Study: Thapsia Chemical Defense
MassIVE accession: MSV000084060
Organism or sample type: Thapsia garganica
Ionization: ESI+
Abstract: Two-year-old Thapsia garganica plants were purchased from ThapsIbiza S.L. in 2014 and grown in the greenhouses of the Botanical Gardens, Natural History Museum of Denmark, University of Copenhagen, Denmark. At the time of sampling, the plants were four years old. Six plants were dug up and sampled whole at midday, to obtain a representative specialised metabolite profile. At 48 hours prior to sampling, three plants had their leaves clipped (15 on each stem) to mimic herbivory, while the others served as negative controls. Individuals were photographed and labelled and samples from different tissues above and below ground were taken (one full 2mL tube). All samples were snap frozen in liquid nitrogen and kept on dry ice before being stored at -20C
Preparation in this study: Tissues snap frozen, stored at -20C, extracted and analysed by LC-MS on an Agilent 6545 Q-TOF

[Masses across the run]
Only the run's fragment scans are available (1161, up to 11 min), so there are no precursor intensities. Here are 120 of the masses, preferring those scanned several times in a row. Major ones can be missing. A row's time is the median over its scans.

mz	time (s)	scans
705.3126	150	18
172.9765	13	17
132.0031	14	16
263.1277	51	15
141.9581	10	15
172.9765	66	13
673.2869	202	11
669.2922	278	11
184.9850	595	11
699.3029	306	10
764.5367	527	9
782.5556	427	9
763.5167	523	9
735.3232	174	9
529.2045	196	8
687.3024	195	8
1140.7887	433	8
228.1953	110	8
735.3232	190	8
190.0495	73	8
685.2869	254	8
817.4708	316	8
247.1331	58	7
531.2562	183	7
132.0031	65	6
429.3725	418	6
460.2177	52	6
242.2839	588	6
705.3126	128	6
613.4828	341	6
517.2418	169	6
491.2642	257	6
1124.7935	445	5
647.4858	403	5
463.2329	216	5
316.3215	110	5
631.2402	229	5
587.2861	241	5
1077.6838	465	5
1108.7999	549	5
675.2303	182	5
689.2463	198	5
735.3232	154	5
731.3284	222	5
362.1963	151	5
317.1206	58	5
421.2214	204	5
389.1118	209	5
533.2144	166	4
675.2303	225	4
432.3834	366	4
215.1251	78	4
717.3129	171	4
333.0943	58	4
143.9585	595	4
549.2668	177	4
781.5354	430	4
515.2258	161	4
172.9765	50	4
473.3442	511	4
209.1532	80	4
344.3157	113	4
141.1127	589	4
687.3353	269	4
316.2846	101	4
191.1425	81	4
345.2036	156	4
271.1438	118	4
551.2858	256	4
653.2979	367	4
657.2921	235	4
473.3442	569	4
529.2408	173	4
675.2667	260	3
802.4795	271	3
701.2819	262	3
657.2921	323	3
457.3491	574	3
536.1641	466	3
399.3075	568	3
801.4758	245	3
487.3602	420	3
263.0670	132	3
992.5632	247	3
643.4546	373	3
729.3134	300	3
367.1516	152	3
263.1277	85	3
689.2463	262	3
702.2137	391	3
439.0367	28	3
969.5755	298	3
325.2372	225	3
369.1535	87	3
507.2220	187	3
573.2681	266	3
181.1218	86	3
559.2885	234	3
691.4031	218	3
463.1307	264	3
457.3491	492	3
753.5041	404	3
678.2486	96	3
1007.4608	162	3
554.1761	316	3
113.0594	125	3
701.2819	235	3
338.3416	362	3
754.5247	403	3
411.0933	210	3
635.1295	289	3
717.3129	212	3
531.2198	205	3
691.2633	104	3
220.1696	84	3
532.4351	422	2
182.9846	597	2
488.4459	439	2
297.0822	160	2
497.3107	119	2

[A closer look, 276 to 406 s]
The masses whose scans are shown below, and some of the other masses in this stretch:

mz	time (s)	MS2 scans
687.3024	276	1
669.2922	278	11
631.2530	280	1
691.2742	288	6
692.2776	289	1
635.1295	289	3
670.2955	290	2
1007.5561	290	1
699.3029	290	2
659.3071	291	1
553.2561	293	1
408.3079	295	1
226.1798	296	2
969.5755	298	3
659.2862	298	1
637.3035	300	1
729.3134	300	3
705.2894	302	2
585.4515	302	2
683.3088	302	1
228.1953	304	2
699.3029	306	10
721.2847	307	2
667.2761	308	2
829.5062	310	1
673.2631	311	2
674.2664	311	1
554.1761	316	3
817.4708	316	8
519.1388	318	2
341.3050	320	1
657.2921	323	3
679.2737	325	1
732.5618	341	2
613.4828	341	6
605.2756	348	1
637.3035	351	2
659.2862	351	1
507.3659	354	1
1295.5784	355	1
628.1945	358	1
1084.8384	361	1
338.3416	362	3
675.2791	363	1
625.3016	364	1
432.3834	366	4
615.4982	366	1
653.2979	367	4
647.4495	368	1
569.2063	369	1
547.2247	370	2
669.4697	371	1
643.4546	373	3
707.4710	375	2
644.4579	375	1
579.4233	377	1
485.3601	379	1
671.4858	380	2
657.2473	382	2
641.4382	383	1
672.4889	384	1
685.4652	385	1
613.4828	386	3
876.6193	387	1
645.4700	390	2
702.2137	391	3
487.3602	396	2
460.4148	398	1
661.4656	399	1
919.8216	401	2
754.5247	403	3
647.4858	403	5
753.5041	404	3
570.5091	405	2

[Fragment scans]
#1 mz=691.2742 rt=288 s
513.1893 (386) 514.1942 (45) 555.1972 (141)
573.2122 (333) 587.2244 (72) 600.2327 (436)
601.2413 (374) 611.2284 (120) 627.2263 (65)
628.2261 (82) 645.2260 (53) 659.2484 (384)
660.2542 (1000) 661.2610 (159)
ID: Best ion formula, uncertain: C37H40N4NaO8+. Another ion of the same compound would help confirm this. (p = 0.72).
Assigned peaks:
- 645.2260 C35H34N4NaO7+
- 659.2484 C36H36N4NaO7+
- 660.2542 C36H37N4NaO7+•
- 661.2610 C36H38N4NaO7+

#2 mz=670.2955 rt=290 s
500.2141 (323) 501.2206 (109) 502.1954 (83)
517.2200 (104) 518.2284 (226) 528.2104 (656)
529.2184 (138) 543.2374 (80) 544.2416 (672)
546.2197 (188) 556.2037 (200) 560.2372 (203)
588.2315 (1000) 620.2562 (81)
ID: Best ion formula, uncertain: C37H41N4O8+. The selected precursor is its M+1 isotope peak. (p = 0.65)

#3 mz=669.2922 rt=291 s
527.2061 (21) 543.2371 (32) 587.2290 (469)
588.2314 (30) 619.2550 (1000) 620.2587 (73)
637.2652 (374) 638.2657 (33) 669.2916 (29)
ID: Best ion formula, uncertain: C37H41N4O8+. (p = 0.64).
Assigned peaks:
- 587.2290 C35H31N4O5+
- 619.2550 C36H35N4O6+
- 637.2652 C36H37N4O7+
- 669.2916 C37H41N4O8+ precursor

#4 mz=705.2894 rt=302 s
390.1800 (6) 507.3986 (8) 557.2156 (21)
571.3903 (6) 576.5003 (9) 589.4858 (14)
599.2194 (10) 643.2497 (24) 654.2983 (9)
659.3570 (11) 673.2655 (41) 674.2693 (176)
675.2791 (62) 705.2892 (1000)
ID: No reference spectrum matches. No confident formula. Losses from the precursor: CH2O to 675.2791, CH4O to 673.2655.

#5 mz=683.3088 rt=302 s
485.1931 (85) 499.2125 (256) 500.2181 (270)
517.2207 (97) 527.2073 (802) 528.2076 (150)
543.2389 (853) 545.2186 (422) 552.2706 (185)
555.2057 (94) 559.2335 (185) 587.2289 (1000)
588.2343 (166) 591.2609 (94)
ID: Best ion formula, uncertain: C38H43N4O8+. Another ion of the same compound would help confirm this. (p = 0.69).
Assigned peaks:
- 499.2125 C31H31O6+
- 527.2073 C32H31O7+
- 559.2335 C33H35O8+
- 587.2289 C35H31N4O5+
- 591.2609 C35H35N4O5+

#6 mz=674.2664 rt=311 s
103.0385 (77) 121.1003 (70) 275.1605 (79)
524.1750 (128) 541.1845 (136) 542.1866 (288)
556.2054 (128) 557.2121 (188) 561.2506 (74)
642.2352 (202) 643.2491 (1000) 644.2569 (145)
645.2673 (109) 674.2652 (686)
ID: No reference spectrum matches. No confident formula. Losses from the precursor: CH2O to 644.2569. Low-mass fragments fit 121.1003 C9H13+, 103.0385 C4H7O3+.

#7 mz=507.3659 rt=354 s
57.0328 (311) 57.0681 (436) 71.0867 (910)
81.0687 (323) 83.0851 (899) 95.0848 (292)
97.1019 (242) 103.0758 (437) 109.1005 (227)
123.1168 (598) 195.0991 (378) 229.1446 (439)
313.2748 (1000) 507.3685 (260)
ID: Best ion formula, uncertain: C28H52NaO6+.
Assigned peaks:
- 57.0328 C3H5O+
- 81.0687 C6H9+
- 83.0851 C6H11+
- 95.0848 C7H11+
- 97.1019 C7H13+
- 103.0758 C5H11O2+
- 109.1005 C8H13+
- 123.1168 C9H15+
- 195.0991 C9H16NaO3+
- 229.1446 C12H21O4+
- 313.2748 C19H37O3+
- 507.3685 C28H52NaO6+ precursor

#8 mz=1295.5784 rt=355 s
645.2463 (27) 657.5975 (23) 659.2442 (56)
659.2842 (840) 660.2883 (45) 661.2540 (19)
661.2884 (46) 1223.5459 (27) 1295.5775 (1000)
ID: Best ion formula, uncertain: C74H80N8NaO12+. Another ion of the same compound would help confirm this.

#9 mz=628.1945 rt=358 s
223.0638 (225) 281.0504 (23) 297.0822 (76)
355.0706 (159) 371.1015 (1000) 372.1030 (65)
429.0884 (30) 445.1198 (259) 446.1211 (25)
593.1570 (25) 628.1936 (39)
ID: Reads as siloxane background ion. (p = 0.95)

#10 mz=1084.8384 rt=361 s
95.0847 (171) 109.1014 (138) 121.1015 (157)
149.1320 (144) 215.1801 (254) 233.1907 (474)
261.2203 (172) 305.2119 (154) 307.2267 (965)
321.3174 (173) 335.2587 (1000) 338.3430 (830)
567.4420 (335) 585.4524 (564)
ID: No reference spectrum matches. No confident formula. Low-mass fragments fit 149.1320 C11H17+, 121.1015 C9H13+, 109.1014 C8H13+, 95.0847 C7H11+.

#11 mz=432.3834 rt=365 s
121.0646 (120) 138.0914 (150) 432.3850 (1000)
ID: [M+H]+ of C28H49NO2; a weak lead is N-[2-(4-hydroxyphenyl)ethyl]icosanamide, CCCCCCCCCCCCCCCCCCCC(=O)NCCc1ccc(O)cc1 or something close to it. (p = 0.54).
Possible structures for C28H49NO2 [M+H]+ (probability):
- N-[2-(4-hydroxyphenyl)ethyl]icosanamide, CCCCCCCCCCCCCCCCCCCC(=O)NCCc1ccc(O)cc1 (22%)
- N-[2-(2-hydroxyphenyl)ethyl]icosanamide, CCCCCCCCCCCCCCCCCCCC(=O)NCCc1ccccc1O (19%)
- other (59%)
Assigned peaks:
- 121.0646 C8H9O+
- 138.0914 C8H12NO+
- 432.3850 C28H50NO2+ precursor

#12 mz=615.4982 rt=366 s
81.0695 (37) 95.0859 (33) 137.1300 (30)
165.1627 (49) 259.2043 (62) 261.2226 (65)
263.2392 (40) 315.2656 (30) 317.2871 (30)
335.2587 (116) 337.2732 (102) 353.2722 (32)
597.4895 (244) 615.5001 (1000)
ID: Likely formula C39H66O5 ([M+H]+, ion C39H67O5+). (p = 0.96).
Assigned peaks:
- 81.0695 C6H9+
- 95.0859 C7H11+
- 165.1627 C12H21+
- 259.2043 C18H27O+
- 261.2226 C18H29O+
- 315.2656 C22H35O+
- 335.2587 C21H35O3+
- 337.2732 C21H37O3+
- 597.4895 C39H65O4+
- 615.5001 C39H67O5+ precursor

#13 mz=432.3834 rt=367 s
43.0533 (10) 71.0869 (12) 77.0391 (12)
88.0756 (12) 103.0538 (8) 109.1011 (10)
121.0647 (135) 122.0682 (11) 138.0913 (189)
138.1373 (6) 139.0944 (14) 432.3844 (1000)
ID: [M+H]+ of C28H49NO2; probably N-[2-(4-hydroxyphenyl)ethyl]icosanamide, CCCCCCCCCCCCCCCCCCCC(=O)NCCc1ccc(O)cc1 or a near isomer. (p = 0.86). Class: Phenols.
Possible structures for C28H49NO2 [M+H]+ (probability):
- N-[2-(4-hydroxyphenyl)ethyl]icosanamide, CCCCCCCCCCCCCCCCCCCC(=O)NCCc1ccc(O)cc1 (49%)
- other (51%)
Assigned peaks:
- 43.0533 C3H7+
- 77.0391 C6H5+
- 88.0756 C4H10NO+
- 103.0538 C8H7+
- 109.1011 C8H13+
- 121.0647 C8H9O+
- 138.0913 C8H12NO+
- 432.3844 C28H50NO2+ precursor

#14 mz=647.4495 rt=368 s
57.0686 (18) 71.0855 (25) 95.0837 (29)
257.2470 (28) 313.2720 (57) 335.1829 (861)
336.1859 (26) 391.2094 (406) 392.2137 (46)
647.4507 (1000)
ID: Likely formula C36H64O8 ([M+Na]+, ion C36H64NaO8+). (p = 0.77).
Assigned peaks:
- 313.2720 C19H37O3+
- 391.2094 C20H32NaO6+
- 647.4507 C36H64NaO8+ precursor

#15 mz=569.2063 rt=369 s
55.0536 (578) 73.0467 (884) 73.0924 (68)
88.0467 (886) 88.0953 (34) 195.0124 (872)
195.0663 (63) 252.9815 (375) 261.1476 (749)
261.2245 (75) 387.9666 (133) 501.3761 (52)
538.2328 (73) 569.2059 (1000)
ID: Best ion formula, uncertain: C30H34ClN2O7+. A better scan would help confirm this.

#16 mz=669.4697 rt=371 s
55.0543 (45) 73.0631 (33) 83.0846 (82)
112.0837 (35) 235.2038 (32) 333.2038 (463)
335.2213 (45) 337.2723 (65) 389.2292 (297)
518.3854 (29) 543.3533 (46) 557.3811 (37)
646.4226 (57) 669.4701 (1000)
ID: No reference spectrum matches. Ranked ion formulas (unconfirmed): C36H65N2O9+ 0.62. Top candidate: [M+H]+ of C36H64N2O9. If C36H65N2O9+: fragment formulas: 543.3533 C29H51O9+, 389.2292 C18H33N2O7+, 337.2723 C21H37O3+, 335.2213 C20H31O4+, 333.2038 C20H29O4+, 235.2038 C16H27O+, 83.0846 C6H11+, 55.0543 C4H7+.

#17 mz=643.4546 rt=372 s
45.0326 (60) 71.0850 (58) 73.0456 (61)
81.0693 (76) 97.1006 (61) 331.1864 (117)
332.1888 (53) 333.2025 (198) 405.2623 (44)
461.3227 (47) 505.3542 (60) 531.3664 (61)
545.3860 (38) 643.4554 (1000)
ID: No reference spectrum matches. No confident formula. Low-mass fragments fit 97.1006 C7H13+, 81.0693 C6H9+, 71.0850 C5H11+, 45.0326 C2H5O+.

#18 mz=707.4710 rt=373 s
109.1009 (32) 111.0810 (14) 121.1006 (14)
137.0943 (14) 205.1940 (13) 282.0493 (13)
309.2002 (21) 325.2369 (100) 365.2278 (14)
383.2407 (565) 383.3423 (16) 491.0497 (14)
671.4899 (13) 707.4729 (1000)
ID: Best ion formula, uncertain: C38H68NaO10+. Another ion of the same compound would help confirm this. (p = 0.74).
Assigned peaks:
- 109.1009 C8H13+
- 325.2369 C19H33O4+
- 707.4729 C38H68NaO10+ precursor

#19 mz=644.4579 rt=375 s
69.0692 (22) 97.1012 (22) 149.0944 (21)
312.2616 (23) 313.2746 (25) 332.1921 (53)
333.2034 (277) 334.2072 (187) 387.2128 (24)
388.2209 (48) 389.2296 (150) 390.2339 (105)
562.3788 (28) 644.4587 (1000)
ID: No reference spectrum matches. No confident formula. Low-mass fragments fit 97.1012 C7H13+, 69.0692 C5H9+.

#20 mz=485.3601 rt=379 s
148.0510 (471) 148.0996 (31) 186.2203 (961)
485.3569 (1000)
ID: The ion is C29H50NaO4+. Another ion of the same compound would help confirm this.

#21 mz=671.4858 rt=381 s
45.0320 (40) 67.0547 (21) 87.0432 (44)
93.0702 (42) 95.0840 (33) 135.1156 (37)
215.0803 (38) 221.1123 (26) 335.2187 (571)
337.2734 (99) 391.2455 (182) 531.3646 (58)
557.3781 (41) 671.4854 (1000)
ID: Best ion formula, uncertain: C39H68NaO7+. A better scan would help confirm this. (p = 0.71).
Possible structures for C39H68O7 [M+Na]+ (probability):
- Uvaricin, CCCCCCCCCCC(OC(C)=O)C1CCC(C2CCC(C(O)CCCCCCCCCCCCC3=CC(C)OC3=O)O2)O1 (16%)
- CCCCCCCCCCCCC(OC(C)=O)C1CCC(C(CCCCCCCCCCCCC2=CC(C)OC2=O)OC(C)=O)O1 (3%)
- CCCCCCCCCCC(OC(C)=O)C1CCC(C2CCC(C(O)CCCCCCCCCCCCC3C=C(C)OC3=O)O2)O1 (3%)
- other (78%)
Assigned peaks:
- 87.0432 C4H7O2+
- 93.0702 C7H9+
- 135.1156 C10H15+
- 337.2734 C21H37O3+
- 557.3781 C32H54NaO6+
- 671.4854 C39H68NaO7+ precursor

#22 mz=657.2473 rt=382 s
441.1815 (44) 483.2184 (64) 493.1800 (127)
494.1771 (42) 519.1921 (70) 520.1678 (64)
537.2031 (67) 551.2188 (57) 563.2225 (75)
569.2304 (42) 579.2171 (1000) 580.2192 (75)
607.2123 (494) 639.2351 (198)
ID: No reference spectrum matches. Ranked ion formulas (unconfirmed): C41H37O8+ 0.66. Top candidate: [M+H]+ of C41H36O8. If C41H37O8+: peaks explained: 639.2351 C41H35O7+, 607.2123 C40H31O6+, 579.2171 C39H31O5+, 569.2304 C38H33O5+, 563.2225 C39H31O4+, 551.2188 C38H31O4+, 537.2031 C37H29O4+, 519.1921 C37H27O3+, 493.1800 C35H25O3+, 483.2184 C31H31O5+, 441.1815 C32H25O2+. Losses from the precursor: H2O to 639.2351.

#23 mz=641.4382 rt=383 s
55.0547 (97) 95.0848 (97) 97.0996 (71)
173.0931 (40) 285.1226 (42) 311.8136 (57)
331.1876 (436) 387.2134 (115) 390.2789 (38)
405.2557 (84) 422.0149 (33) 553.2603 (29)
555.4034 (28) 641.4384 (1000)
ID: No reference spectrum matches. No confident formula. Low-mass fragments fit 95.0848 C7H11+, 55.0547 C4H7+.

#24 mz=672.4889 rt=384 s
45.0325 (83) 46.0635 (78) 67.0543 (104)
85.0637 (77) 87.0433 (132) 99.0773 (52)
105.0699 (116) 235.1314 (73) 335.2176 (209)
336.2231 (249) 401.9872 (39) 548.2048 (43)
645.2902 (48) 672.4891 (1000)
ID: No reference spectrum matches. No confident formula. Low-mass fragments fit 105.0699 C8H9+, 87.0433 C4H7O2+, 67.0543 C5H7+, 45.0325 C2H5O+.

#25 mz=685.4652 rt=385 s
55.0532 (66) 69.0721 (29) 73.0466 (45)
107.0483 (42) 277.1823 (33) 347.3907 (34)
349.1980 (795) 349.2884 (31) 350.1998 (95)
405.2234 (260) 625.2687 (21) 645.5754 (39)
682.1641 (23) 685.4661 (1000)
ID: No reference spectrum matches. Ranked ion formulas (unconfirmed): C41H65O8+ 0.19. Low-mass fragments fit 55.0532 C4H7+.

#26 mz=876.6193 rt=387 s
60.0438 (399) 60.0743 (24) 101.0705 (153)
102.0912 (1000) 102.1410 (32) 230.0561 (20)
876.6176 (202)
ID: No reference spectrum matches. No confident formula. Low-mass fragments fit 101.0705 C4H9N2O+, 60.0438 C2H6NO+.

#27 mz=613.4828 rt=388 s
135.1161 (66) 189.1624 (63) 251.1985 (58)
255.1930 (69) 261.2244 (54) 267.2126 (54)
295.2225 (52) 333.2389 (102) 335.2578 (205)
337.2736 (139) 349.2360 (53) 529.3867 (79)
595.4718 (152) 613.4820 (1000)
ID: Likely formula C39H64O5 ([M+H]+, ion C39H65O5+). (p = 0.81). Class: Glycerolipids.
Assigned peaks:
- 135.1161 C10H15+
- 189.1624 C14H21+
- 251.1985 C16H27O2+
- 255.1930 C15H27O3+
- 335.2578 C21H35O3+
- 337.2736 C21H37O3+
- 349.2360 C21H33O4+
- 529.3867 C33H53O5+
- 595.4718 C39H63O4+
- 613.4820 C39H65O5+ precursor

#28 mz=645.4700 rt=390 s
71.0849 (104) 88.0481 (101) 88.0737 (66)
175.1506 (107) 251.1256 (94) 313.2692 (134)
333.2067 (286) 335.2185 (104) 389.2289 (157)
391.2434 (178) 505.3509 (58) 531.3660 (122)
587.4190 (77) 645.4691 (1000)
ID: Best ion formula, uncertain: C39H65O7+. A better scan would help confirm this.

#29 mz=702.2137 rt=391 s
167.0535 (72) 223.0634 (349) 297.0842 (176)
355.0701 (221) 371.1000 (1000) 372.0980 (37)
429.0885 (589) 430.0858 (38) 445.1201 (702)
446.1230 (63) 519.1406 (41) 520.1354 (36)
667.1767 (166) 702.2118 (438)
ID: Reads as siloxane background ion. A better scan would help confirm this. (p = 0.93)

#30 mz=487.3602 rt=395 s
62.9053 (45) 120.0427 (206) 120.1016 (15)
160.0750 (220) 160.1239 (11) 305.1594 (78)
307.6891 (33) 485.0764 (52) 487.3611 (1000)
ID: Best ion formula, uncertain: C25H52NaO7+. A better scan would help confirm this.

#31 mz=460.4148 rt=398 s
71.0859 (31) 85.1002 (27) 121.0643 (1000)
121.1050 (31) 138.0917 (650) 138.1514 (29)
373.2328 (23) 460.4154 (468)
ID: [M+H]+ of C30H53NO2; probably N-Docosanoyltyramine, CCCCCCCCCCCCCCCCCCCCCC(=O)NCCc1ccc(O)cc1 or a near isomer. (p = 0.77). Class: Phenols.
Possible structures for C30H53NO2 [M+H]+ (probability):
- N-Docosanoyltyramine, CCCCCCCCCCCCCCCCCCCCCC(=O)NCCc1ccc(O)cc1 (45%)
- other (55%)
Assigned peaks:
- 121.0643 C8H9O+
- 138.0917 C8H12NO+
- 460.4154 C30H54NO2+ precursor

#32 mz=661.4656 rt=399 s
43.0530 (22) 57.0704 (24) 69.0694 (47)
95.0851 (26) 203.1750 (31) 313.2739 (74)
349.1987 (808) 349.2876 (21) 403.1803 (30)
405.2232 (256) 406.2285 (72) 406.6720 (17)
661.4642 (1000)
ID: Likely formula C37H66O8 ([M+Na]+, ion C37H66NaO8+). (p = 0.96). Class: Fatty Acyls.
Possible structures for C37H66O8 [M+Na]+ (probability):
- CCCCCC(O)C=CC1C(O)CC(O)C1CC=CCC(=O)OCC(O)COC(=O)CCCCCCCCCCCCC(C)C (16%)
- CCCCCCCCCCCCCCCC(=O)OCC(O)COC(=O)CC=CCC1C(O)CC(O)C1C=CC(O)CCCCC (9%)
- CCCCCC(O)C=CC1C(O)CC(O)C1CC=CCC(=O)OC(CO)COC(=O)CCCCCCCCCCCCC(C)C (3%)
- CCCCCCCCCCCCCCCC(=O)OCC(CO)OC(=O)CC=CCC1C(O)CC(O)C1C=CC(O)CCCCC (3%)
- other (69%)
Assigned peaks:
- 69.0694 C5H9+
- 313.2739 C19H37O3+
- 405.2232 C21H34NaO6+
- 661.4642 C37H66NaO8+ precursor

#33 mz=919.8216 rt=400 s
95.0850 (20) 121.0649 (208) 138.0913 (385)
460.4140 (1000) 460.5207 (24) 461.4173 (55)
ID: Elutes with scan 31, and the two masses fit one molecule, C30H53NO2, as [M+H]+ there and [2M+H]+ here. The ion is then C60H107N2O4+.
Assigned peaks:
- 121.0649 C8H9O+
- 138.0913 C8H12NO+
- 460.4140 C30H54NO2+

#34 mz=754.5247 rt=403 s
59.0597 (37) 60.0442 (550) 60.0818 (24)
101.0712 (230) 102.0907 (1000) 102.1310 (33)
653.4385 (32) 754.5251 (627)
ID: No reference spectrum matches. No confident formula. Low-mass fragments fit 101.0712 C4H9N2O+, 60.0442 C2H6NO+.

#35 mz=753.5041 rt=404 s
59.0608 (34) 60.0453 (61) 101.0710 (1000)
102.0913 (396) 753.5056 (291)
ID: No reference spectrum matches. No confident formula. Low-mass fragments fit 101.0710 C4H9N2O+, 60.0453 C2H6NO+.

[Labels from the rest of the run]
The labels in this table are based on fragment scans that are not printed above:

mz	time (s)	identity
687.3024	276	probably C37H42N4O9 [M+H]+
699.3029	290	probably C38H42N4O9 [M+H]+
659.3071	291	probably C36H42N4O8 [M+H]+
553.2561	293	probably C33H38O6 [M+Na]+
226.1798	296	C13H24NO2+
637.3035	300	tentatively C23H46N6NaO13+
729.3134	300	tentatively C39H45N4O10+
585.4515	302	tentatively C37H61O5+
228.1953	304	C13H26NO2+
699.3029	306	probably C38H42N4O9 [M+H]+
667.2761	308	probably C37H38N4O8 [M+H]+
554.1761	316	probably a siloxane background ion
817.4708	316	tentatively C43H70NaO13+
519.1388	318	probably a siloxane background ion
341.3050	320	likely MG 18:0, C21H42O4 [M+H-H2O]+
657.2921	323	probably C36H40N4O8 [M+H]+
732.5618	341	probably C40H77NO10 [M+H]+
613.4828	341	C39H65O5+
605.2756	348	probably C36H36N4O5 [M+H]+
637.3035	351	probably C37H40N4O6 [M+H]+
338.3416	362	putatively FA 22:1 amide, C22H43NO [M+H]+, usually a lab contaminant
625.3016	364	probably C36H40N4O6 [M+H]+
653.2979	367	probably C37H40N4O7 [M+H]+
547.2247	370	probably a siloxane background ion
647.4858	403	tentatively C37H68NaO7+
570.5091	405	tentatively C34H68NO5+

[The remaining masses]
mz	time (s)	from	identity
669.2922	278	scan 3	tentatively C37H41N4O8+
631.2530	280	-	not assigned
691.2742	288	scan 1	tentatively C37H40N4NaO8+
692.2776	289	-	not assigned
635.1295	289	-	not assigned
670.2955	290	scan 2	perhaps an isotope peak of C37H41N4O8+
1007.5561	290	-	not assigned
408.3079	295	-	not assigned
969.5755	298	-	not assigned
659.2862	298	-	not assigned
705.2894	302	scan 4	not assigned
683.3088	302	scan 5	tentatively C38H43N4O8+
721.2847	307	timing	probably [M+Na]+ of the molecule that gives 699.3029 (C38H42N4O9)
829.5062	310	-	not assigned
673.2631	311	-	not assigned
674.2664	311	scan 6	not assigned
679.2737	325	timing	probably [M+Na]+ of the molecule that gives 657.2921 (C36H40N4O8)
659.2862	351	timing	probably [M+Na]+ of the molecule that gives 637.3035 (C37H40N4O6)
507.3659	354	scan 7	tentatively C28H52NaO6+
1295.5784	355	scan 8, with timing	probably [2M+Na]+ of the molecule that gives 637.3035 (C37H40N4O6)
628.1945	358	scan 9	probably a siloxane background ion
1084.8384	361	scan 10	not assigned
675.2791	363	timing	probably [M+Na]+ of the molecule that gives 653.2979 (C37H40N4O7)
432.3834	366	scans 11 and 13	likely N-[2-(4-hydroxyphenyl)ethyl]icosanamide or an isomer, C28H49NO2 [M+H]+
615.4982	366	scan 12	probably C39H66O5 [M+H]+
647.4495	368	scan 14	probably C36H64O8 [M+Na]+
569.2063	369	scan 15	tentatively C30H34ClN2O7+
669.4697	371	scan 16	not assigned
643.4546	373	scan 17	not assigned
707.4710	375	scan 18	tentatively C38H68NaO10+
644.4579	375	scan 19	not assigned
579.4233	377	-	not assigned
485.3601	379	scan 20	probably C29H50NaO4+
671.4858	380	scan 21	tentatively C39H68NaO7+
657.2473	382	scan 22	not assigned
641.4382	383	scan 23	not assigned
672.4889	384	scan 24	not assigned
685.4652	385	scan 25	not assigned
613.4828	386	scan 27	probably C39H64O5 [M+H]+
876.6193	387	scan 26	not assigned
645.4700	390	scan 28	tentatively C39H65O7+
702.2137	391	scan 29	probably a siloxane background ion
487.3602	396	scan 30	tentatively C25H52NaO7+
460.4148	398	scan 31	likely N-Docosanoyltyramine or an isomer, C30H53NO2 [M+H]+
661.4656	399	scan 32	probably C37H66O8 [M+Na]+
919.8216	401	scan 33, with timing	probably [2M+H]+ of the molecule that gives 460.4148 (likely N-Docosanoyltyramine or an isomer)
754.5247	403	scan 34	not assigned
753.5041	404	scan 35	not assigned

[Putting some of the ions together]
- At 306 s, 2 masses probably come from one molecule, C38H42N4O9: 699.3029 [M+H]+ and 721.2847 [M+Na]+.
- At 323 s, 2 masses probably come from one molecule, C36H40N4O8: 657.2921 [M+H]+ and 679.2737 [M+Na]+.
- At 351 s, 3 masses probably come from one molecule, C37H40N4O6: 637.3035 [M+H]+, 659.2862 [M+Na]+ and 1295.5784 [2M+Na]+.
- At 367 s, 2 masses probably come from one molecule, C37H40N4O7: 653.2979 [M+H]+ and 675.2791 [M+Na]+.
- At 398 s, 2 masses probably come from one molecule, likely N-Docosanoyltyramine or an isomer (C30H53NO2): 460.4148 [M+H]+ and 919.8216 [2M+H]+.